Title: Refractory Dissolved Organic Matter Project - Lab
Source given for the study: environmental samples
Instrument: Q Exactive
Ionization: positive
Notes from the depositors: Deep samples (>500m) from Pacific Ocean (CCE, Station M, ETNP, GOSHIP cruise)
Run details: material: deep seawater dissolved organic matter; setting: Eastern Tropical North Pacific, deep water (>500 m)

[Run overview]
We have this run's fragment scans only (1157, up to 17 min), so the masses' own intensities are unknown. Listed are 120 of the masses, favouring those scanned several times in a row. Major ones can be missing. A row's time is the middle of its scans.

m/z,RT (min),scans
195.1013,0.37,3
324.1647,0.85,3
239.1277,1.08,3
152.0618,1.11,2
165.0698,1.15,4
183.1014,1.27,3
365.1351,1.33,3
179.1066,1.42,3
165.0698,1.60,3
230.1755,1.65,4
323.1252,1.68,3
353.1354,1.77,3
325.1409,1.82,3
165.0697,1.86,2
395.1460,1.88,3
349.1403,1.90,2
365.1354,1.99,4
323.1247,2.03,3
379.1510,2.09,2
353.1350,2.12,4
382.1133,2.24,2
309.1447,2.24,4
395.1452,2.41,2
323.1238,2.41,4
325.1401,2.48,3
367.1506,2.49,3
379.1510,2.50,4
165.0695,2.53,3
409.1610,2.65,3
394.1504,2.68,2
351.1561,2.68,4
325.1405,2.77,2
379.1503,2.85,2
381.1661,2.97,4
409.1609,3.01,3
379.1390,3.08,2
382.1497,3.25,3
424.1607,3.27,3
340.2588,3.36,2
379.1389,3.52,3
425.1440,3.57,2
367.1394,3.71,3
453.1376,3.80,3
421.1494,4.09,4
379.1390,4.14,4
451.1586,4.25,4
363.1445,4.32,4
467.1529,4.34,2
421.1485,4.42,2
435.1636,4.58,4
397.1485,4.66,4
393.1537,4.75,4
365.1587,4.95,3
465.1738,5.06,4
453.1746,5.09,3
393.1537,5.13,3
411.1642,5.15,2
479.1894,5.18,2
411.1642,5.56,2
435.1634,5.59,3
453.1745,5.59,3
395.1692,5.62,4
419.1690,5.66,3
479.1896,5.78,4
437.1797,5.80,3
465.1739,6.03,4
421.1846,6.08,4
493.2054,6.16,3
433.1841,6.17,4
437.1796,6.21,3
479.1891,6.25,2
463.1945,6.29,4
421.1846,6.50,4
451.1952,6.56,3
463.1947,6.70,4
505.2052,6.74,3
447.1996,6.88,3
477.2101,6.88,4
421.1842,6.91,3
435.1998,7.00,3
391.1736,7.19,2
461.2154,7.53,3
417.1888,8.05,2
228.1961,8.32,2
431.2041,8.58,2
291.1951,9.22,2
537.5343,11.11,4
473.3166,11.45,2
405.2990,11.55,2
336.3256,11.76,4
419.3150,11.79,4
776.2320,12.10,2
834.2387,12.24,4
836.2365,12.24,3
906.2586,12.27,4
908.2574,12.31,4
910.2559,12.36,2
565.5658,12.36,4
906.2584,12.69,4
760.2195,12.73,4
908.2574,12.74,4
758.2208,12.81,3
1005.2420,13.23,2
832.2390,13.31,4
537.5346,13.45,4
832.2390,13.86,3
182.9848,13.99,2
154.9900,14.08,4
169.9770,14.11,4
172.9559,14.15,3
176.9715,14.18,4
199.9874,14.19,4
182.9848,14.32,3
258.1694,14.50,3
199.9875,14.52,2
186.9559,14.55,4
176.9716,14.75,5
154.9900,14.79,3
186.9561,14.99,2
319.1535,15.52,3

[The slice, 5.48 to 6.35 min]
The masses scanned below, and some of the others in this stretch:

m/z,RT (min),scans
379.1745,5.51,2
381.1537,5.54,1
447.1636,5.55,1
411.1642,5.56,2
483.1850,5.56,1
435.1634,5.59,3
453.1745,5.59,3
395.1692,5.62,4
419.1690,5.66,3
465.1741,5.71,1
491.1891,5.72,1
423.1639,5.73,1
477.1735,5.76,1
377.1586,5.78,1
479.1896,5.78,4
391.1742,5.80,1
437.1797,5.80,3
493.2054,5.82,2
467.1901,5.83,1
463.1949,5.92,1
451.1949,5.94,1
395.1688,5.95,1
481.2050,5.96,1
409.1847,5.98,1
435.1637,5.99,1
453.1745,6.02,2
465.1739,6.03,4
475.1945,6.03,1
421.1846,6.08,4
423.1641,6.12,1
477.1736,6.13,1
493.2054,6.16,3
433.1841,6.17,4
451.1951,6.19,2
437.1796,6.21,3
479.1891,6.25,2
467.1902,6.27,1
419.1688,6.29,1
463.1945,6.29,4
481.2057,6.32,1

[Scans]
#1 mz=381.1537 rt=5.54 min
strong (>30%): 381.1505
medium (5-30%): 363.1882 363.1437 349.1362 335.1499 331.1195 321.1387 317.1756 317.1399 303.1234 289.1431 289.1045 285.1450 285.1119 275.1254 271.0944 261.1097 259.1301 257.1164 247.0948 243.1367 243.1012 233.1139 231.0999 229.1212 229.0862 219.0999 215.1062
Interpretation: Likely formula C19H24O8 ([M+H]+, ion C19H25O8+).

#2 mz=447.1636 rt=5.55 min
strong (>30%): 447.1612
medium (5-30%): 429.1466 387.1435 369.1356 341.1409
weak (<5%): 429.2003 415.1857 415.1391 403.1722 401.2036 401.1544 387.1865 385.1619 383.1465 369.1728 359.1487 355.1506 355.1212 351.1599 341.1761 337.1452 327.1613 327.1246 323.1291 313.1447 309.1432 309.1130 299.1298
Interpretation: Tentative composition C21H28NaO9+. Another ion of the same compound would help confirm this.

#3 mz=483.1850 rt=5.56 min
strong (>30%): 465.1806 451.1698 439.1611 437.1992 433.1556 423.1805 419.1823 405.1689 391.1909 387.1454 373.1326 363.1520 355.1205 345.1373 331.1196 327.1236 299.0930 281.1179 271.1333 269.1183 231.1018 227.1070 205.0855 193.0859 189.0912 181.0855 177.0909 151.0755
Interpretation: Tentative composition C23H31O11+. Another ion of the same compound would help confirm this.

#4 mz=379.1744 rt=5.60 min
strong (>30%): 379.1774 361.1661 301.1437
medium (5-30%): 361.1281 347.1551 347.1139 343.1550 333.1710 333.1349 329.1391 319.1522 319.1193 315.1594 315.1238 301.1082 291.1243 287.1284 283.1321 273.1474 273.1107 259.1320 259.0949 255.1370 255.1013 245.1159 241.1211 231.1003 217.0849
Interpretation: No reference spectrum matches. No formula scored well. Precursor loses C2H4O2 to 319.1522.

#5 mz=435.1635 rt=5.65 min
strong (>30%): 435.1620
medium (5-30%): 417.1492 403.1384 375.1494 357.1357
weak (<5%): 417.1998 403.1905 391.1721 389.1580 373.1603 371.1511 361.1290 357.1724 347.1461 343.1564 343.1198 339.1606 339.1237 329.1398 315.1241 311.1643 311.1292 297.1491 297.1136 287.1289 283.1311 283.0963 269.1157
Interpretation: Composition C22H27O9+; not identified further. A better scan would help confirm this.

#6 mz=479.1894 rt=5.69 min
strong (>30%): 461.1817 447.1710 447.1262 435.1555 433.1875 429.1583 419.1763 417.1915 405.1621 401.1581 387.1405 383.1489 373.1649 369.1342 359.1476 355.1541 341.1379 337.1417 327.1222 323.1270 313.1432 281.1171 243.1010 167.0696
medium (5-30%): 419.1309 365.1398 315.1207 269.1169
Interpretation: Tentative composition C24H31O10+.

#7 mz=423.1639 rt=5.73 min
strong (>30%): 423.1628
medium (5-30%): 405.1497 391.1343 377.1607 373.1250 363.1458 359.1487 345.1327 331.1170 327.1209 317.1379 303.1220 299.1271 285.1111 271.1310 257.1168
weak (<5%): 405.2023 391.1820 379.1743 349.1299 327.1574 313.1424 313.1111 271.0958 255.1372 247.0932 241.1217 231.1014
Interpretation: Likely formula C21H26O9 ([M+H]+, ion C21H27O9+).
Annotated peaks: m/z 423.1628 C21H27O9+ precursor | m/z 379.1743 C20H27O7+ | m/z 373.1250 C20H21O7+ | m/z 359.1487 C20H23O6+ | m/z 345.1327 C19H21O6+ | m/z 331.1170 C18H19O6+ | m/z 327.1574 C20H23O4+ | m/z 327.1209 C19H19O5+ | m/z 317.1379 C18H21O5+ | m/z 313.1424 C19H21O4+ | m/z 303.1220 C17H19O5+ | m/z 299.1271 C18H19O4+ | m/z 285.1111 C17H17O4+ | m/z 271.1310 C17H19O3+ | m/z 271.0958 C16H15O4+ | m/z 257.1168 C16H17O3+ | m/z 255.1372 C17H19O2+ | m/z 241.1217 C16H17O2+ | m/z 231.1014 C14H15O3+

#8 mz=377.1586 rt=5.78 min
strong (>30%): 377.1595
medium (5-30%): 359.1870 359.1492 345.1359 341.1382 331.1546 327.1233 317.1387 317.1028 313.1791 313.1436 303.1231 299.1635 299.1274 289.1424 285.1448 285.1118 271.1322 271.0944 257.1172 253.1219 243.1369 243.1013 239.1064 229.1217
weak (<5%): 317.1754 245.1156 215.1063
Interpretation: Likely formula C20H24O7 ([M+H]+, ion C20H25O7+).

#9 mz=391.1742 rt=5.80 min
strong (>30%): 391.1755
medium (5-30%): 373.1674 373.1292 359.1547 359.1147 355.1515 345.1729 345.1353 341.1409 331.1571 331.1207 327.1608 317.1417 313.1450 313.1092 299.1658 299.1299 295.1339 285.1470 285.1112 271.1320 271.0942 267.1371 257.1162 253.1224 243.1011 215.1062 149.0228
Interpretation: Composition C21H27O7+; not identified further. A better scan would help confirm this.

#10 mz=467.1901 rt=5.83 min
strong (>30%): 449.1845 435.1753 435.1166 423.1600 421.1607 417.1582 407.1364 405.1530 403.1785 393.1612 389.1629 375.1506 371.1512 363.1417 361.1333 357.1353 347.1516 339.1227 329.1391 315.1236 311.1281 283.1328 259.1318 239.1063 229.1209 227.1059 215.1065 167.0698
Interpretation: Tentative composition C23H31O10+. A better scan would help confirm this.

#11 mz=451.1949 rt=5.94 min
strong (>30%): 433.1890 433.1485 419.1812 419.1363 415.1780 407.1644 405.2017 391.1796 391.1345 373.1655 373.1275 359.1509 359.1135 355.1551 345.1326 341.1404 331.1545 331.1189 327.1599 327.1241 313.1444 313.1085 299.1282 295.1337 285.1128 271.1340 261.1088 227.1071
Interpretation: Tentative composition C23H31O9+. A better scan would help confirm this.

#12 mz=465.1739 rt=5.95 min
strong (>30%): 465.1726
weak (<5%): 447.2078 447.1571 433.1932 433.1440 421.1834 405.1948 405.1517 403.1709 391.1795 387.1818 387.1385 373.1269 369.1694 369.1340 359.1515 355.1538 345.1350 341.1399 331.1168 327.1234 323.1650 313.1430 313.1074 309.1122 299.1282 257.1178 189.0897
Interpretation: Tentative composition C23H29O10+. A better scan would help confirm this.

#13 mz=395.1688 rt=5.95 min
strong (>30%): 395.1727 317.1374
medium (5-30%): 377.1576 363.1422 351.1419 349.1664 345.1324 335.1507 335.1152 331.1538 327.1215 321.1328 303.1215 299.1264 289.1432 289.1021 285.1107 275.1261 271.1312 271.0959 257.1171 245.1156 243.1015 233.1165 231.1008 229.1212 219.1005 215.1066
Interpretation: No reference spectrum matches. No formula scored well. Precursor loses H2O to 377.1576, CH4O to 363.1422, C6H10O5 to 233.1165.

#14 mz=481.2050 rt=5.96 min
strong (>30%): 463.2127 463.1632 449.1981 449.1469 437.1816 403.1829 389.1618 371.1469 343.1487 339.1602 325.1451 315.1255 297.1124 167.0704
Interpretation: Tentative composition C24H33O10+. Another ion of the same compound would help confirm this.

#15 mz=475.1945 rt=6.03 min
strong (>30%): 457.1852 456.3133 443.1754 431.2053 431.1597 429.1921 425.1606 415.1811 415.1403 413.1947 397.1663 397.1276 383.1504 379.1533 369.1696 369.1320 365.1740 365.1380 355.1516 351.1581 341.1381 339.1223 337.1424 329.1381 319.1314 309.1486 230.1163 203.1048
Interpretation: Tentative composition C25H31O9+. A better scan would help confirm this.
Annotated peaks: m/z 457.1852 C25H29O8+ | m/z 431.2053 C24H31O7+ | m/z 413.1947 C24H29O6+ | m/z 397.1276 C22H21O7+ | m/z 379.1533 C23H23O5+ | m/z 369.1320 C21H21O6+ | m/z 365.1740 C23H25O4+ | m/z 365.1380 C22H21O5+ | m/z 355.1516 C21H23O5+ | m/z 351.1581 C22H23O4+ | m/z 341.1381 C20H21O5+ | m/z 339.1223 C20H19O5+ | m/z 337.1424 C21H21O4+ | m/z 329.1381 C19H21O5+ | m/z 203.1048 C13H15O2+

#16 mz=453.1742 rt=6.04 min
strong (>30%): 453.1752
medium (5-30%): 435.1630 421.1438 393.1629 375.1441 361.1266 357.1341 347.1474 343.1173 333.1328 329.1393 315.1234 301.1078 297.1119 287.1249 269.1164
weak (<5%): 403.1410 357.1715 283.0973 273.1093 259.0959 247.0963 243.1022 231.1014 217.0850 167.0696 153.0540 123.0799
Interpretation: Tentative composition C22H29O10+. A better scan would help confirm this.

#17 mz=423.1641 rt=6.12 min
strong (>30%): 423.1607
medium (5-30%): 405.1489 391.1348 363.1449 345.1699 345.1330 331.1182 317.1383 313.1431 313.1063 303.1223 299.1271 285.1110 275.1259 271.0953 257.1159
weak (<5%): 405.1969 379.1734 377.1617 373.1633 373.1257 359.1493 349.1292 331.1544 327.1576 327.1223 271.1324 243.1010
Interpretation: Tentative composition C21H27O9+.
Annotated peaks: m/z 423.1607 C21H27O9+ precursor | m/z 379.1734 C20H27O7+ | m/z 373.1257 C20H21O7+ | m/z 345.1330 C19H21O6+ | m/z 327.1576 C20H23O4+ | m/z 327.1223 C19H19O5+ | m/z 313.1431 C19H21O4+ | m/z 313.1063 C18H17O5+ | m/z 303.1223 C17H19O5+ | m/z 299.1271 C18H19O4+ | m/z 285.1110 C17H17O4+ | m/z 275.1259 C16H19O4+ | m/z 271.1324 C17H19O3+ | m/z 271.0953 C16H15O4+ | m/z 257.1159 C16H17O3+ | m/z 243.1010 C15H15O3+

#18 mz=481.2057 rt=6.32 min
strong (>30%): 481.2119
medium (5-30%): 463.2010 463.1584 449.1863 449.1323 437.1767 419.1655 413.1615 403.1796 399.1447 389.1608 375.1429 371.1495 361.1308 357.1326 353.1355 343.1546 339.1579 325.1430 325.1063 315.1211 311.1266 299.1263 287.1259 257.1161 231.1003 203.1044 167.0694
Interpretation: Composition C24H33O10+; not identified further. Another ion of the same compound would help confirm this.

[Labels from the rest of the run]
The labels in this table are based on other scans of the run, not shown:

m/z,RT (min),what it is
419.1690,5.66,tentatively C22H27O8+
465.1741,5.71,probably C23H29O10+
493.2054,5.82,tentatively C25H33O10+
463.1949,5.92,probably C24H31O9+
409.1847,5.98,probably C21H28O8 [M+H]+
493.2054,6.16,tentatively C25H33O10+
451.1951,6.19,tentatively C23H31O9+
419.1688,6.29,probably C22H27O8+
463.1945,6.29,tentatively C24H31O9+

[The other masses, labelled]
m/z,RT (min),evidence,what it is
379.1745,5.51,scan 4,unassigned
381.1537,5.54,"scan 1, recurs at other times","probably C19H24O8 [M+H]+ (perhaps background, or a peak's tail)"
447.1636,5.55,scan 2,tentatively C21H28NaO9+
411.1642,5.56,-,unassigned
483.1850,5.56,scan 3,tentatively C23H31O11+
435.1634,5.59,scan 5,probably C22H27O9+
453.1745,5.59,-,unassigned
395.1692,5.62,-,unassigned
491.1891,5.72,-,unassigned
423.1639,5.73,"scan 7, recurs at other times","probably C21H26O9 [M+H]+ (perhaps background, or a peak's tail)"
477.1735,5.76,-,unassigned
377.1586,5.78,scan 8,probably C20H24O7 [M+H]+
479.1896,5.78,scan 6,tentatively C24H31O10+
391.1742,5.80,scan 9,probably C21H27O7+
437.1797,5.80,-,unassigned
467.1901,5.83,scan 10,tentatively C23H31O10+
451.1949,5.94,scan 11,tentatively C23H31O9+
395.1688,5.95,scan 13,unassigned
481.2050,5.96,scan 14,tentatively C24H33O10+
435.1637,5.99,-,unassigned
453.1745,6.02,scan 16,tentatively C22H29O10+
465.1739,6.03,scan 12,tentatively C23H29O10+
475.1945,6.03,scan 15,tentatively C25H31O9+
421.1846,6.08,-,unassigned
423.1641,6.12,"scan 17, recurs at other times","tentatively C21H27O9+ (perhaps background, or a peak's tail)"
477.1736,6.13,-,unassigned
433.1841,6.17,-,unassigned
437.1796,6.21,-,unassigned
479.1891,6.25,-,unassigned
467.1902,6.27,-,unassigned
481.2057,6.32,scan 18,probably C24H33O10+